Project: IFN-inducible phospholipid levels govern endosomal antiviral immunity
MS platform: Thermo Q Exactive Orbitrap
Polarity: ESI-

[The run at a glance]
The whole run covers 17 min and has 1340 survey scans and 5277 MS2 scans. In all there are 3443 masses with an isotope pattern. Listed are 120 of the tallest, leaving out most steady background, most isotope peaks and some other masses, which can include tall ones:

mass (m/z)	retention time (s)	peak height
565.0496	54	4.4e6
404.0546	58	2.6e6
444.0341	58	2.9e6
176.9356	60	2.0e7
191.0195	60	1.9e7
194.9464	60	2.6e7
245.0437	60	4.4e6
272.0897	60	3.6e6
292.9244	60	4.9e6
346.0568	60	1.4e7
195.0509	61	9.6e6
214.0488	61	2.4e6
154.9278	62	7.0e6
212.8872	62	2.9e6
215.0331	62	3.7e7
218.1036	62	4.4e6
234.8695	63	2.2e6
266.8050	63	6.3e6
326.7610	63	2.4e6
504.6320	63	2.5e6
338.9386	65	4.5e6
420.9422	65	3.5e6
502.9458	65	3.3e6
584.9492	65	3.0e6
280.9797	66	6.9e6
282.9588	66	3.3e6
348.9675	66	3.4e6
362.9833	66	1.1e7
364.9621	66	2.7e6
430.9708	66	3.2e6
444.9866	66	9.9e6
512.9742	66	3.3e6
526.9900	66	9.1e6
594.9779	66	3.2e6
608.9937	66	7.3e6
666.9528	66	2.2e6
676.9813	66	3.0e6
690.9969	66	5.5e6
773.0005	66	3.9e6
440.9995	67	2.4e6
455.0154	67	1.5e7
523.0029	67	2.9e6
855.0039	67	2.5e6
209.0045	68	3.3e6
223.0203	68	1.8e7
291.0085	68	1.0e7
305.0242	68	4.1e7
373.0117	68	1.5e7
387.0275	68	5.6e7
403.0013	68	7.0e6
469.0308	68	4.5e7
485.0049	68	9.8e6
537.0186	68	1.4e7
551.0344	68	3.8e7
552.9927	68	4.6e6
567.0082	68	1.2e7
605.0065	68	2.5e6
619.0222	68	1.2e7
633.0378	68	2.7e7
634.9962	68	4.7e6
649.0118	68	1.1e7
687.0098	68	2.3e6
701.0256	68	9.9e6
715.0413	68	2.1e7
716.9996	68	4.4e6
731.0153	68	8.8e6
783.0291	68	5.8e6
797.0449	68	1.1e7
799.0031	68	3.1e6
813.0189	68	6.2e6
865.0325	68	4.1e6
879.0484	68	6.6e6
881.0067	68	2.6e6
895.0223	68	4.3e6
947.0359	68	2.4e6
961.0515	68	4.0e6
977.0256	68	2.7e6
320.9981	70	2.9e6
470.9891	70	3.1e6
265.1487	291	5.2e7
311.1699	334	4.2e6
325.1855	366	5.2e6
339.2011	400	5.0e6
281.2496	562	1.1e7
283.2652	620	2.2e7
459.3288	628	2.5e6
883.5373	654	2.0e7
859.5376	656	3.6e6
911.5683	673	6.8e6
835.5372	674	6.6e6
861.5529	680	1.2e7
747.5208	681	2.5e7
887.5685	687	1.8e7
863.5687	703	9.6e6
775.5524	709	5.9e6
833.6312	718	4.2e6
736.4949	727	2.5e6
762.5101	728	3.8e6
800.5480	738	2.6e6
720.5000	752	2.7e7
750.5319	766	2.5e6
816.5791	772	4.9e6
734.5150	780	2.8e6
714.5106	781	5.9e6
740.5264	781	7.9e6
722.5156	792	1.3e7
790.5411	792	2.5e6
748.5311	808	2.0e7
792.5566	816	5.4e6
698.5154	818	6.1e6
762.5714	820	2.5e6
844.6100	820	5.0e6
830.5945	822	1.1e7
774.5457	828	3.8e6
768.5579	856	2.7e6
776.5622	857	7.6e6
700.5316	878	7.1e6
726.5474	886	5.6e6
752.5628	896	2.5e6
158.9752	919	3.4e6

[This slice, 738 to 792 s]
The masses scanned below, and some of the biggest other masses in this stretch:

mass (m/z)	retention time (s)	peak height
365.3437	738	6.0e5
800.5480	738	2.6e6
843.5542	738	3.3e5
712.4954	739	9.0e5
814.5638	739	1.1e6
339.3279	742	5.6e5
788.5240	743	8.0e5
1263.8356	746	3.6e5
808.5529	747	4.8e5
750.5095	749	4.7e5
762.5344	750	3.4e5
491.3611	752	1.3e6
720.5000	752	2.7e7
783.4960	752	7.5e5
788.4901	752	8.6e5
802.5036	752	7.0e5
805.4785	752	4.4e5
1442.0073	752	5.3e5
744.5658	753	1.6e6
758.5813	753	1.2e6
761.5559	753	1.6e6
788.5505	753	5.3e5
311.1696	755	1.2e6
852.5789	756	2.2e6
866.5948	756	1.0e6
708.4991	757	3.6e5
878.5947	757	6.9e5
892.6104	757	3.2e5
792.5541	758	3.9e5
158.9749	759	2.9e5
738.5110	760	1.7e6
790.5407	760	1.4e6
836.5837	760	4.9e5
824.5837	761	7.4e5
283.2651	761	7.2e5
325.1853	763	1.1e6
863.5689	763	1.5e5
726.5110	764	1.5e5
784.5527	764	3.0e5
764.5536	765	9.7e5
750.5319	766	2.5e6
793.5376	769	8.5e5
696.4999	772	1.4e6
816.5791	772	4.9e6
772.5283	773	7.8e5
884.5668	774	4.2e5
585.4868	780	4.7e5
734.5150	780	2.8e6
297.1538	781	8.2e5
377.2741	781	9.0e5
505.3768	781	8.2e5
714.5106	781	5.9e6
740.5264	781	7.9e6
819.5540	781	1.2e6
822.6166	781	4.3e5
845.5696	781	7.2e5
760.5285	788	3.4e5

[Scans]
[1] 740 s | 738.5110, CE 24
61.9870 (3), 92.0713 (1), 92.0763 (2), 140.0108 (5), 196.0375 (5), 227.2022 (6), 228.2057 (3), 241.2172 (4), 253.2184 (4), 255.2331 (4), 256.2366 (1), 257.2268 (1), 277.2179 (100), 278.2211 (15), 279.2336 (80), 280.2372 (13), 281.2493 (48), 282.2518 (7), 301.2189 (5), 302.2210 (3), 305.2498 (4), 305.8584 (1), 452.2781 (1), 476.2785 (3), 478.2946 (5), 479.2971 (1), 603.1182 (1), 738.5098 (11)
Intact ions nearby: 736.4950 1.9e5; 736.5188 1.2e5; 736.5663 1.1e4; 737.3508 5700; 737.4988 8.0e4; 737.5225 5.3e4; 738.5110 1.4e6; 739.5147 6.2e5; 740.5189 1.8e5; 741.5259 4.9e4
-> phosphatidylethanolamine; PE 36:4; C41H74NO8P; [M-H]-.
Peak formulas, by exact mass: 738.5098 = precursor; 478.2946 = C23H45NO7P-; 305.2498 = C20H33O2-; 281.2493 = C18H33O2-; 279.2336 = C18H31O2-; 277.2179 = C18H29O2-; 253.2184 = C16H29O2-; 227.2022 = C14H27O2-; 196.0375 = C5H11NO5P-

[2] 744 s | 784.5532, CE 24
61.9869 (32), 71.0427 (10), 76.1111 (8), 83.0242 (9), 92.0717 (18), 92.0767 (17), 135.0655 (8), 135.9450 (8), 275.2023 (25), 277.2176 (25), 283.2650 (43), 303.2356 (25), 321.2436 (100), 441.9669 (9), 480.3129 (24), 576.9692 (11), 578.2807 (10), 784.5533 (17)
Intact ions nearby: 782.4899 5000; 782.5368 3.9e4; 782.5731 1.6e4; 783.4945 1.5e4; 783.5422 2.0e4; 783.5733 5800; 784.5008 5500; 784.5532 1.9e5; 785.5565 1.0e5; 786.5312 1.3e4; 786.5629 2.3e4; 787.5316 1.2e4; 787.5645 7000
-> Ion formula C43H79NO9P-; adduct and structure open.
Peak formulas, by exact mass: 784.5533 = precursor; 321.2436 = C20H33O3-; 283.2650 = C18H35O2-; 277.2176 = C18H29O2-; 275.2023 = C18H27O2-; 92.0717 = C3H10NO2-

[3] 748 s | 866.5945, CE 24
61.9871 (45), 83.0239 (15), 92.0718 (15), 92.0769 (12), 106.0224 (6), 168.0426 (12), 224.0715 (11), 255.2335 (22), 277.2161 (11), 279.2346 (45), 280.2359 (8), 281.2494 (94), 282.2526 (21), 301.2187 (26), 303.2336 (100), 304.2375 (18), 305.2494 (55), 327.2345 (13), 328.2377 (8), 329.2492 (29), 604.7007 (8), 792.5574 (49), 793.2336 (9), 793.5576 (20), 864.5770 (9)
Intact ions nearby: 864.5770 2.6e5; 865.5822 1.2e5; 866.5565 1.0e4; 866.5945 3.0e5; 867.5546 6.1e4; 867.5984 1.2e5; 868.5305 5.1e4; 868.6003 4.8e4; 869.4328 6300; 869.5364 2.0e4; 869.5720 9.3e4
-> Lipid: PC 38:5 (C46H82NO8P, [M+CH3COO]-). Sum composition; the individual chains are not resolved.
Peak formulas, by exact mass: 792.5574 = C45H79NO8P- loss of C3H6O2; 329.2492 = C22H33O2-; 327.2345 = C22H31O2-; 305.2494 = C20H33O2-; 303.2336 = C20H31O2-; 301.2187 = C20H29O2-; 281.2494 = C18H33O2-; 255.2335 = C16H31O2-; 224.0715 = C14H10NO2-; 168.0426 = C4H11NO4P-; 92.0718 = C3H10NO2-

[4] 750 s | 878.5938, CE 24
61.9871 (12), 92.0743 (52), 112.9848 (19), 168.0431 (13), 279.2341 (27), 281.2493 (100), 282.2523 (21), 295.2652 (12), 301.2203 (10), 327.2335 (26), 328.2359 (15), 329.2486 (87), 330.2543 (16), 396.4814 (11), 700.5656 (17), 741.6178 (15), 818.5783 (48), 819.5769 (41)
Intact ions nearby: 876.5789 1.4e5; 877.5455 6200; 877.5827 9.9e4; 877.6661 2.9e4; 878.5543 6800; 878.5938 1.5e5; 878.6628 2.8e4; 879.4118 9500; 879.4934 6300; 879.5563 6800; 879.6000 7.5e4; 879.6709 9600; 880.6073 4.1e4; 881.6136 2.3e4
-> Ion formula C49H85NO10P-; adduct and structure open.
Peak formulas, by exact mass: 700.5656 = C40H79NO6P-; 329.2486 = C22H33O2-; 327.2335 = C22H31O2-; 295.2652 = C19H35O2-; 281.2493 = C18H33O2-; 279.2341 = C18H31O2-; 168.0431 = C4H11NO4P-

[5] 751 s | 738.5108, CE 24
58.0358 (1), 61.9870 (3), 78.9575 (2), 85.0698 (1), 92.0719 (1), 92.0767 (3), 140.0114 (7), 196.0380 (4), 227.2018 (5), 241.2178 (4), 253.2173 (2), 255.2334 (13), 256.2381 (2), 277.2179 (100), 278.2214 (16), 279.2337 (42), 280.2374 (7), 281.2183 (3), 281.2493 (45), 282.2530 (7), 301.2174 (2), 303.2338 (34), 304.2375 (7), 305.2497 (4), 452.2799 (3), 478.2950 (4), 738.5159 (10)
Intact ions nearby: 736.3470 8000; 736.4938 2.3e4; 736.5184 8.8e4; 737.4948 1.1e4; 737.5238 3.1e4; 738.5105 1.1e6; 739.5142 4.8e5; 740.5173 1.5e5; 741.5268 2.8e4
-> Lipid: PE 36:4 (C41H74NO8P, [M-H]-).
Peak formulas, by exact mass: 738.5159 = precursor; 478.2950 = C23H45NO7P-; 303.2338 = C20H31O2-; 281.2493 = C18H33O2-; 279.2337 = C18H31O2-; 277.2179 = C18H29O2-; 255.2334 = C16H31O2-; 241.2178 = C15H29O2-; 227.2018 = C14H27O2-; 140.0114 = C2H7NO4P-

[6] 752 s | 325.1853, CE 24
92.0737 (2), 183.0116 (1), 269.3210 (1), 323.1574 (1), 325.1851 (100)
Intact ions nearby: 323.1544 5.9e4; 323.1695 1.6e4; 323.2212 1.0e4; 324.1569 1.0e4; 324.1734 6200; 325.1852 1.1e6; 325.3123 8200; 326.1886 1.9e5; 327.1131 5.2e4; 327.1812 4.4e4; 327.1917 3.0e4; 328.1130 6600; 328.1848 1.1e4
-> Ion formula C18H29O3S-; adduct and structure open. A better scan would help confirm this.

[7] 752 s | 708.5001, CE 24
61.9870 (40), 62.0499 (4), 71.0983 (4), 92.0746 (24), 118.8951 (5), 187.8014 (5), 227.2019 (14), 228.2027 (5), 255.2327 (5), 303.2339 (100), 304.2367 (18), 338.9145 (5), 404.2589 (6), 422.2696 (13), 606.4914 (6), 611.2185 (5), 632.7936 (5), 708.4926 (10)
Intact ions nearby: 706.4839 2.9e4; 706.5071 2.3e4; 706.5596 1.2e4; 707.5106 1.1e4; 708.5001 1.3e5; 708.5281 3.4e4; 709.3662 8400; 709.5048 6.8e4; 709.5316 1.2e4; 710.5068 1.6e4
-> Ion formula C40H71NO7P-; adduct and structure open. Likely class: Glycerophospholipids.
Peak formulas, by exact mass: 708.4926 = precursor; 606.4914 = C40H64NO3-; 422.2696 = C20H41NO6P-; 404.2589 = C20H39NO5P-; 303.2339 = C20H31O2-; 255.2327 = C16H31O2-; 227.2019 = C14H27O2-

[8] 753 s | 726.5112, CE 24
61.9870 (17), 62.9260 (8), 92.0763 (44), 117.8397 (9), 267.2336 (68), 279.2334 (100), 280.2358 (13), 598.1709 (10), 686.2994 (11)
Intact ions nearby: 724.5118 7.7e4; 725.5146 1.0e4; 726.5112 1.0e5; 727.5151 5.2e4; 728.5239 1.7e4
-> Ion formula C40H73NO8P-; adduct and structure open.
Peak formulas, by exact mass: 279.2334 = C18H31O2-; 267.2336 = C17H31O2-

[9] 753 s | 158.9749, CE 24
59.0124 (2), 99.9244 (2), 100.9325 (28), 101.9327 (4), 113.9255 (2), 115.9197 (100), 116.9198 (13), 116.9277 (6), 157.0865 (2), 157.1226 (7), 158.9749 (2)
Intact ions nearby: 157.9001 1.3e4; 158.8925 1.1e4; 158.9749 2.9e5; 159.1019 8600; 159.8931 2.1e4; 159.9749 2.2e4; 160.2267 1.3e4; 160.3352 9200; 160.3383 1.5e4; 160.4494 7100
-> Likely inorganic or metal-containing ion.

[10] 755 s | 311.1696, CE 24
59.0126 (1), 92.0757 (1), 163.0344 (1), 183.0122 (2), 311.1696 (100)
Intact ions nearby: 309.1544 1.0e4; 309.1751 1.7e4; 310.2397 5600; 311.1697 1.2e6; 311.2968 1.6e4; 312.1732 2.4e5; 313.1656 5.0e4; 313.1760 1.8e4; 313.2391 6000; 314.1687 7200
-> Ion formula C17H27O3S-; adduct and structure open. A better scan would help confirm this.

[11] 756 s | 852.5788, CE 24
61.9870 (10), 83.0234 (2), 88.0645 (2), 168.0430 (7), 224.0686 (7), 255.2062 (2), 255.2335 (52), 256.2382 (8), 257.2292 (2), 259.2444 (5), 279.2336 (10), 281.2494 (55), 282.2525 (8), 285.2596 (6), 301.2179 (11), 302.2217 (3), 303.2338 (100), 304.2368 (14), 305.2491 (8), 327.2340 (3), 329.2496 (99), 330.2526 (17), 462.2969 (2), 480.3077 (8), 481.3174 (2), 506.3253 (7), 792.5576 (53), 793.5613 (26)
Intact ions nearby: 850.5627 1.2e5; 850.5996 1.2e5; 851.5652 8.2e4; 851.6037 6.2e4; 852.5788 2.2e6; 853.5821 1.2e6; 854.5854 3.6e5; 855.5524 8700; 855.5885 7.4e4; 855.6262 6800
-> Appears at about the same time as scan 3, and the two masses fit one molecule, C46H82NO8P, as [M+CH3COO]- there and [M+HCOO]- here. Lipid: PC 38:5 (C46H82NO8P, [M+HCOO]-).
Peak formulas, by exact mass: 792.5576 = C45H79NO8P- loss of C2H4O2; 506.3253 = C25H49NO7P-; 329.2496 = C22H33O2-; 305.2491 = C20H33O2-; 303.2338 = C20H31O2-; 301.2179 = C20H29O2-; 285.2596 = C21H33-; 281.2494 = C18H33O2-; 279.2336 = C18H31O2-; 259.2444 = C19H31-; 255.2335 = C16H31O2-; 168.0430 = C4H11NO4P-

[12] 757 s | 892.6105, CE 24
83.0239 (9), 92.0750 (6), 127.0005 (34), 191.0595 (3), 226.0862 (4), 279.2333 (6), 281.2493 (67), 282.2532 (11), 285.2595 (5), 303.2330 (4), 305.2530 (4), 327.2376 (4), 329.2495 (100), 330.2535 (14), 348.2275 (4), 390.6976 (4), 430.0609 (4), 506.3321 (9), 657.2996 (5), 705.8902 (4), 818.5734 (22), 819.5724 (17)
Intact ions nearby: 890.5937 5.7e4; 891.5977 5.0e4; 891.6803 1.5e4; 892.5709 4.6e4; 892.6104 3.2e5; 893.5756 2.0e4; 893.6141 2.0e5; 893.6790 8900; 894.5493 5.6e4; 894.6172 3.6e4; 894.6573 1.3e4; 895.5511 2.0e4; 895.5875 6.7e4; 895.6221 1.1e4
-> PC 18:1_22:5, C48H84NO8P, [M+CH3COO]-; phosphatidylcholine by its class-specific fragments.
Peak formulas, by exact mass: 818.5734 = C47H81NO8P- loss of C3H6O2; 329.2495 = C22H33O2-; 285.2595 = C21H33-; 281.2493 = C18H33O2-; 279.2333 = C18H31O2-

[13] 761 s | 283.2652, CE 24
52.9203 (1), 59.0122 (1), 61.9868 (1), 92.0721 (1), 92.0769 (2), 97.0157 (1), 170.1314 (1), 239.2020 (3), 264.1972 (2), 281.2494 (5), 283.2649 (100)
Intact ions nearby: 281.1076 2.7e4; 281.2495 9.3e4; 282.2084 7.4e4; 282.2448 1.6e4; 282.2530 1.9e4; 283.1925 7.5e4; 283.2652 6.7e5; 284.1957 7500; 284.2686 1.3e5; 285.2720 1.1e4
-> Ion formula C18H35O2-; adduct and structure open. Possibly formed in the source.

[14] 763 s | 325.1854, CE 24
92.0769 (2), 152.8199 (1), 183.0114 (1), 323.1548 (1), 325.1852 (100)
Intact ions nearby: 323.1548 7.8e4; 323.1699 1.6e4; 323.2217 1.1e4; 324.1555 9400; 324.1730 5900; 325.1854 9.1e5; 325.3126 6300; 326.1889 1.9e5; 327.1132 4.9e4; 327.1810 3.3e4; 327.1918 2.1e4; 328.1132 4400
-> Ion formula C18H29O3S-; adduct and structure open. A better scan would help confirm this.

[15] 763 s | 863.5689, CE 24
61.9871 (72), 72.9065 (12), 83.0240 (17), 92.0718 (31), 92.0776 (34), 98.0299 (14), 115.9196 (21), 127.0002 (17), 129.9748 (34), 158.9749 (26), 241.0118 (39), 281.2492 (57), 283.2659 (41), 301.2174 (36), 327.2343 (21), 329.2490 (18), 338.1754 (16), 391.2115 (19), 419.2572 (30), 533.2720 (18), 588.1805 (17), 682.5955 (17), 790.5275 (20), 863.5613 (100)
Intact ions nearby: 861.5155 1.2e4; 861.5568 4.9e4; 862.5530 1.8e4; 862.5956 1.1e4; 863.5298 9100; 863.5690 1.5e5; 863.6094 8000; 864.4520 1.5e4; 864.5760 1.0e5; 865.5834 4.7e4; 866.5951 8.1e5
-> PI 18:0_18:1, C45H85O13P, [M-H]-; phosphatidylinositol by its class-specific fragments. Chain lengths come from the fragments; sn-positions and double-bond positions are open.
Peak formulas, by exact mass: 863.5613 = precursor; 419.2572 = C21H40O6P-; 391.2115 = C15H36O9P-; 329.2490 = C22H33O2-; 327.2343 = C22H31O2-; 301.2174 = C20H29O2-; 281.2492 = C18H33O2-; 241.0118 = C6H10O8P-

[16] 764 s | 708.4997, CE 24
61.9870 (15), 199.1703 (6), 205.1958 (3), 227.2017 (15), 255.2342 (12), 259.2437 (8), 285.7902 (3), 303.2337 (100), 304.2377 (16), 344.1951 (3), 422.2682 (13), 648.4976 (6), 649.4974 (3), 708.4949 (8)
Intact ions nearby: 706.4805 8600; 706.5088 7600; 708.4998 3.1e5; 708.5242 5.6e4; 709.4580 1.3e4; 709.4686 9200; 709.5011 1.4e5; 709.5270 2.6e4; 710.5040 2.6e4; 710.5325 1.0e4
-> Ion formula C40H71NO7P-; adduct and structure open.
Peak formulas, by exact mass: 708.4949 = precursor; 422.2682 = C20H41NO6P-; 303.2337 = C20H31O2-; 259.2437 = C19H31-; 255.2342 = C16H31O2-; 227.2017 = C14H27O2-; 199.1703 = C12H23O2-

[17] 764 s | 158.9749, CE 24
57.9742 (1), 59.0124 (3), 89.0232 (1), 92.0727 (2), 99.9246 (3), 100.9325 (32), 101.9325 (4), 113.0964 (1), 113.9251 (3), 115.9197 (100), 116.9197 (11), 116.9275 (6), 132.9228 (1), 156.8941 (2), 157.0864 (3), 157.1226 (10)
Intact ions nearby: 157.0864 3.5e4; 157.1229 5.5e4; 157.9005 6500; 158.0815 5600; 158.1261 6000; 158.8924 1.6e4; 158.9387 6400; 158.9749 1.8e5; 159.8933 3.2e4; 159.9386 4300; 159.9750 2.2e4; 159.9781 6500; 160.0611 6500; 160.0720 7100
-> Likely inorganic or metal-containing ion.

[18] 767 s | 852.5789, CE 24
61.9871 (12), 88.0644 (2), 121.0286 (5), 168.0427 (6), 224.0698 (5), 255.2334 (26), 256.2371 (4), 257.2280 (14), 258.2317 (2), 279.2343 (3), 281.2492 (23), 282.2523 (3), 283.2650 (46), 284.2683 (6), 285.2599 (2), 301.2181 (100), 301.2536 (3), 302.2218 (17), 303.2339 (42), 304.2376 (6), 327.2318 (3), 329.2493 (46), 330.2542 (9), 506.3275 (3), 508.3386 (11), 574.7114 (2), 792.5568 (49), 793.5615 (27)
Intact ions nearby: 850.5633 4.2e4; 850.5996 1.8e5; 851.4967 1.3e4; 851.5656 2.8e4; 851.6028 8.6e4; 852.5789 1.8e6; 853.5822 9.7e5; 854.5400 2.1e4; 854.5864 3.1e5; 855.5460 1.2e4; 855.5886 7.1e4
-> This mass peaks at the same time as that of scan 3, and together they fit one molecule, C46H82NO8P, as [M+CH3COO]- there and [M+HCOO]- here. Fragments are those of a phosphatidylcholine. Mass fits PC 38:5, C46H82NO8P, as [M+HCOO]-.
Peak formulas, by exact mass: 792.5568 = C45H79NO8P- loss of C2H4O2; 329.2493 = C22H33O2-; 303.2339 = C20H31O2-; 301.2181 = C20H29O2-; 283.2650 = C18H35O2-; 281.2492 = C18H33O2-; 257.2280 = C19H29-; 255.2334 = C16H31O2-; 224.0698 = C7H15NO5P-; 168.0427 = C4H11NO4P-

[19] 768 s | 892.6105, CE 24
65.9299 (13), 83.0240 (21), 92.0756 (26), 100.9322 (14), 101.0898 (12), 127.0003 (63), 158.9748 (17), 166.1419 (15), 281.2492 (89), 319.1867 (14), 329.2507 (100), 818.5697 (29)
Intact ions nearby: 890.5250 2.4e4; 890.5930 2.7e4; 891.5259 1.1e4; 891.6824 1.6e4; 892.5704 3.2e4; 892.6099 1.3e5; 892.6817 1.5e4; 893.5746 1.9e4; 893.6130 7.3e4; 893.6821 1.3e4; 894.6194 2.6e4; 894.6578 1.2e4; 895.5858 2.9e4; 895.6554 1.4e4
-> [M+CH3COO]- of PC 18:1_22:5, C48H84NO8P (rule-based lipid annotation). Chain lengths come from the fragments; sn-positions and double-bond positions are open.
Peak formulas, by exact mass: 281.2492 = C18H33O2-

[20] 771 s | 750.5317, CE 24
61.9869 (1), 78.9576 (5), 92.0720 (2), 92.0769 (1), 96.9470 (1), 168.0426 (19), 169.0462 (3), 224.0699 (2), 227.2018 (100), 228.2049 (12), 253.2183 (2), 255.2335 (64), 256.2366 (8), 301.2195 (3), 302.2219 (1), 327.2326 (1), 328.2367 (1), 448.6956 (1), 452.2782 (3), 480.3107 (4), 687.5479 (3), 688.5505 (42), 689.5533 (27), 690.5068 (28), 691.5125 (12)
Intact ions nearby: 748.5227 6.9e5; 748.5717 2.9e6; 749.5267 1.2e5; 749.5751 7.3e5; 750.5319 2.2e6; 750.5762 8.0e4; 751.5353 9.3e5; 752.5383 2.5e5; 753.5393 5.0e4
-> Fragments are those of a phosphatidylcholine. Mass fits PC 14:0_16:0, C38H76NO8P, as [M+HCOO]-.
Peak formulas, by exact mass: 255.2335 = C16H31O2-; 227.2018 = C14H27O2-; 168.0426 = C4H11NO4P-

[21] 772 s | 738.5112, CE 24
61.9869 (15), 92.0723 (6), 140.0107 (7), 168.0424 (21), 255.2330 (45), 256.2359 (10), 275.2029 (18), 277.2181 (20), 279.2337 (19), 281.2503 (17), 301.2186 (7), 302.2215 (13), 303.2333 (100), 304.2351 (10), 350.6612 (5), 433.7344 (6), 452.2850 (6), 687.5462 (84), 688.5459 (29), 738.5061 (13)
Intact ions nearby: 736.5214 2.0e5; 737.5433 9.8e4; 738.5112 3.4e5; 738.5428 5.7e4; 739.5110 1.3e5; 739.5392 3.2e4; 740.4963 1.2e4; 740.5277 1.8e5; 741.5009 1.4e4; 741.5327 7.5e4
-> PE 36:4, C41H74NO8P, [M-H]-; phosphatidylethanolamine by its class-specific fragments. Only the total of carbons and double bonds is known.
Peak formulas, by exact mass: 738.5061 = precursor; 303.2333 = C20H31O2-; 301.2186 = C20H29O2-; 279.2337 = C18H31O2-; 277.2181 = C18H29O2-; 275.2029 = C18H27O2-; 255.2330 = C16H31O2-; 168.0424 = C8H8O4-•; 92.0723 = C3H10NO2-

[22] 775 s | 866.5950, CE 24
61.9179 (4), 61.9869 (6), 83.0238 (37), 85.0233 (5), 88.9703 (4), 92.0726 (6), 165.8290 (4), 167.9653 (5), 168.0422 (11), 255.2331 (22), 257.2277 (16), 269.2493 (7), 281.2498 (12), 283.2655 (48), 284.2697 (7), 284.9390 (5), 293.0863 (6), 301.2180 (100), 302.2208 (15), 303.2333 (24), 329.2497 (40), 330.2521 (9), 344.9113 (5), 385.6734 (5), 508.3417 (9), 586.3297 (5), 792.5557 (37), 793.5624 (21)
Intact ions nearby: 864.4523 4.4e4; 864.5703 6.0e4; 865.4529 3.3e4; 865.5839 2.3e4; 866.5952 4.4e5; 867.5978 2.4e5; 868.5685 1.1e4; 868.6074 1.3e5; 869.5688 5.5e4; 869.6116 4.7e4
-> Level 3: PC 38:5 | C46H82NO8P | [M+CH3COO]-.
Peak formulas, by exact mass: 793.5624 = C45H80NO8P-•; 792.5557 = C45H79NO8P- loss of C3H6O2; 508.3417 = C25H51NO7P-; 329.2497 = C22H33O2-; 303.2333 = C20H31O2-; 301.2180 = C20H29O2-; 283.2655 = C18H35O2-; 281.2498 = C18H33O2-; 269.2493 = C17H33O2-; 257.2277 = C19H29-; 255.2331 = C16H31O2-; 168.0422 = C8H8O4-•; 92.0726 = C3H10NO2-

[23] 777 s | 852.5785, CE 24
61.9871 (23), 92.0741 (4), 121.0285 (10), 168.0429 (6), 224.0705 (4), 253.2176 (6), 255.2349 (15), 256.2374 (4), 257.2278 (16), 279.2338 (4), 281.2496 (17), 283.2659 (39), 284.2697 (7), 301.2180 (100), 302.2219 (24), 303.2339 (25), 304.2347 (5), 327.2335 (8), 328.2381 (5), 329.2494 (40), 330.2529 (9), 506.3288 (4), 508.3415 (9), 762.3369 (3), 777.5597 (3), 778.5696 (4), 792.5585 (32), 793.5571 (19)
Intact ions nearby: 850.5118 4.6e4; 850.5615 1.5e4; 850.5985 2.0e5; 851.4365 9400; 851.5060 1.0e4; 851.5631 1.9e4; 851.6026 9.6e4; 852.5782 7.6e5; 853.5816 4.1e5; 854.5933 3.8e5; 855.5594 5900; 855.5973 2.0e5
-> This mass peaks at the same time as that of scan 3, and the two masses fit one molecule, C46H82NO8P, as [M+CH3COO]- there and [M+HCOO]- here. [M+HCOO]- of PC 38:5, C46H82NO8P (rule-based lipid annotation). Only the total of carbons and double bonds is known.
Peak formulas, by exact mass: 792.5585 = C45H79NO8P- loss of C2H4O2; 508.3415 = C25H51NO7P-; 329.2494 = C22H33O2-; 327.2335 = C22H31O2-; 303.2339 = C20H31O2-; 301.2180 = C20H29O2-; 281.2496 = C18H33O2-; 279.2338 = C18H31O2-; 257.2278 = C19H29-; 253.2176 = C16H29O2-; 168.0429 = C4H11NO4P-

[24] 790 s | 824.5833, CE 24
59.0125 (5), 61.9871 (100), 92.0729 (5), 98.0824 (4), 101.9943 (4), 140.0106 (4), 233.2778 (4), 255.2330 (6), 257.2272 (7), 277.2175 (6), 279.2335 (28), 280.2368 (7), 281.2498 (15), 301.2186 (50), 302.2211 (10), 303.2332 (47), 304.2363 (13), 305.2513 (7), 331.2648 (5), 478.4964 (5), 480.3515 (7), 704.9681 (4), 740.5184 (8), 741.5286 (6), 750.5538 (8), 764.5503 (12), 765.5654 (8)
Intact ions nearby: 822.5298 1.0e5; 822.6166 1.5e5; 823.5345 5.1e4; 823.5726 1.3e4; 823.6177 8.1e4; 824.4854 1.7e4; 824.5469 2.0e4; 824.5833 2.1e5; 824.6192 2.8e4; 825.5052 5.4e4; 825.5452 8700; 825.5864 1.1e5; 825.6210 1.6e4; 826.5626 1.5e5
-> Best ion formula, uncertain: C46H83NO9P-. This ion alone may not settle the call.
Peak formulas, by exact mass: 331.2648 = C22H35O2-; 303.2332 = C20H31O2-; 301.2186 = C20H29O2-; 281.2498 = C18H33O2-; 279.2335 = C18H31O2-; 277.2175 = C18H29O2-; 257.2272 = C19H29-; 255.2330 = C16H31O2-; 92.0729 = C3H10NO2-

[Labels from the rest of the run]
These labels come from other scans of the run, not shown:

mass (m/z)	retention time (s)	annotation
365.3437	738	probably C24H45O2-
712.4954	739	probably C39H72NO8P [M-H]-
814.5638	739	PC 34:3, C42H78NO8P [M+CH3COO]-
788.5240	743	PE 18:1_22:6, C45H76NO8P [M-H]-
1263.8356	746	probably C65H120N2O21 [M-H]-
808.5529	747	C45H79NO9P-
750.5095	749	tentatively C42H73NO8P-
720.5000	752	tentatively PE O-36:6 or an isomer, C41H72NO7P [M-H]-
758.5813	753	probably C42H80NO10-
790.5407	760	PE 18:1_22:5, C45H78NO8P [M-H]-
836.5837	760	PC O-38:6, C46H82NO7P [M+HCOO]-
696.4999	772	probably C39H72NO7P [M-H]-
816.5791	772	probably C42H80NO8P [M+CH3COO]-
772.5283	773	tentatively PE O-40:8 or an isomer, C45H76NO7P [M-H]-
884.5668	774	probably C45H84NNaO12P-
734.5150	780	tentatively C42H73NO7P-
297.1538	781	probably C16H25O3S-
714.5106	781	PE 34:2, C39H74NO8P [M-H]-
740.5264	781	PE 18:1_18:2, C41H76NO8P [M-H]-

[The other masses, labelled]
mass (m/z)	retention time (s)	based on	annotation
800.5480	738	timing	probably [M+HCOO]- of the molecule that gives 814.5638 (PC 34:3)
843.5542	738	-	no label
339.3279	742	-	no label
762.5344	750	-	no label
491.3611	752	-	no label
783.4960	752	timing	probably [M+NO3]- of the molecule that gives 720.5000 (tentatively PE O-36:6 or an isomer)
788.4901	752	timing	probably [M-H+HCOONa]- of the molecule that gives 720.5000 (tentatively PE O-36:6 or an isomer)
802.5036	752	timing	probably [M-H+CH3COONa]- of the molecule that gives 720.5000 (tentatively PE O-36:6 or an isomer)
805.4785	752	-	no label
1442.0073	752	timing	probably [2M-H]- of the molecule that gives 720.5000 (tentatively PE O-36:6 or an isomer)
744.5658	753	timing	probably [M+HCOO]- of the molecule that gives 758.5813 (C40H77NO8)
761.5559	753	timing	probably [M+NO3]- of the molecule that gives 758.5813 (C40H77NO8)
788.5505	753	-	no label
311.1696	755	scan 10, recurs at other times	probably C17H27O3S- (perhaps background, or a peak's tail)
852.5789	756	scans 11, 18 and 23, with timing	probably [M+HCOO]- of the molecule that gives 866.5948 (PC 38:5)
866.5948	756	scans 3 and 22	PC 38:5, C46H82NO8P [M+CH3COO]-
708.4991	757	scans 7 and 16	C40H71NO7P-
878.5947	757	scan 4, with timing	probably [M+HCOO]- of the molecule that gives 892.6104 (PC 18:1_22:5)
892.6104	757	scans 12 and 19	PC 18:1_22:5, C48H84NO8P [M+CH3COO]-
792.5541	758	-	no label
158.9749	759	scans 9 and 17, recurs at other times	probably an inorganic or metal-containing ion (perhaps background, or a peak's tail)
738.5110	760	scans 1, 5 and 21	PE 36:4, C41H74NO8P [M-H]-
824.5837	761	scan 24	tentatively C46H83NO9P-
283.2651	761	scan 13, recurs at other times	probably C18H35O2- (perhaps background, or a peak's tail)
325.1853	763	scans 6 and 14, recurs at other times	probably C18H29O3S- (perhaps background, or a peak's tail)
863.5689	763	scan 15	PI 18:0_18:1, C45H85O13P [M-H]-
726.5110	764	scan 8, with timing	C40H73NO8P-, though it may just be [M+Na-2H]- of the molecule that gives 750.5319 (PC 14:0_16:0)
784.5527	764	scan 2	C43H79NO9P-
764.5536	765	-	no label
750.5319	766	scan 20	PC 14:0_16:0, C38H76NO8P [M+HCOO]-
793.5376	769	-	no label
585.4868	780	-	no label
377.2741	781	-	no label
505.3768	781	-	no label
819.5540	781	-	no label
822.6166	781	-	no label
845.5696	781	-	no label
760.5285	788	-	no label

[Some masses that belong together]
- At 739 s, 2 masses probably come from one molecule, PC 34:3 (C42H78NO8P): 814.5638 [M+CH3COO]- and 800.5480 [M+HCOO]-.
- At 752 s, 5 masses probably come from one molecule, tentatively PE O-36:6 or an isomer (C41H72NO7P): 720.5000 [M-H]-, 783.4960 [M+NO3]-, 788.4901 [M-H+HCOONa]-, 802.5036 [M-H+CH3COONa]- and 1442.0073 [2M-H]-.
- At 753 s, 3 masses probably come from one molecule, C40H77NO8: 758.5813 [M+CH3COO]-, 744.5658 [M+HCOO]- and 761.5559 [M+NO3]-.
- At 756 s, 2 masses probably come from one molecule, PC 38:5 (C46H82NO8P): 866.5948 [M+CH3COO]- and 852.5789 [M+HCOO]-.
- At 757 s, 2 masses probably come from one molecule, PC 18:1_22:5 (C48H84NO8P): 892.6104 [M+CH3COO]- and 878.5947 [M+HCOO]-.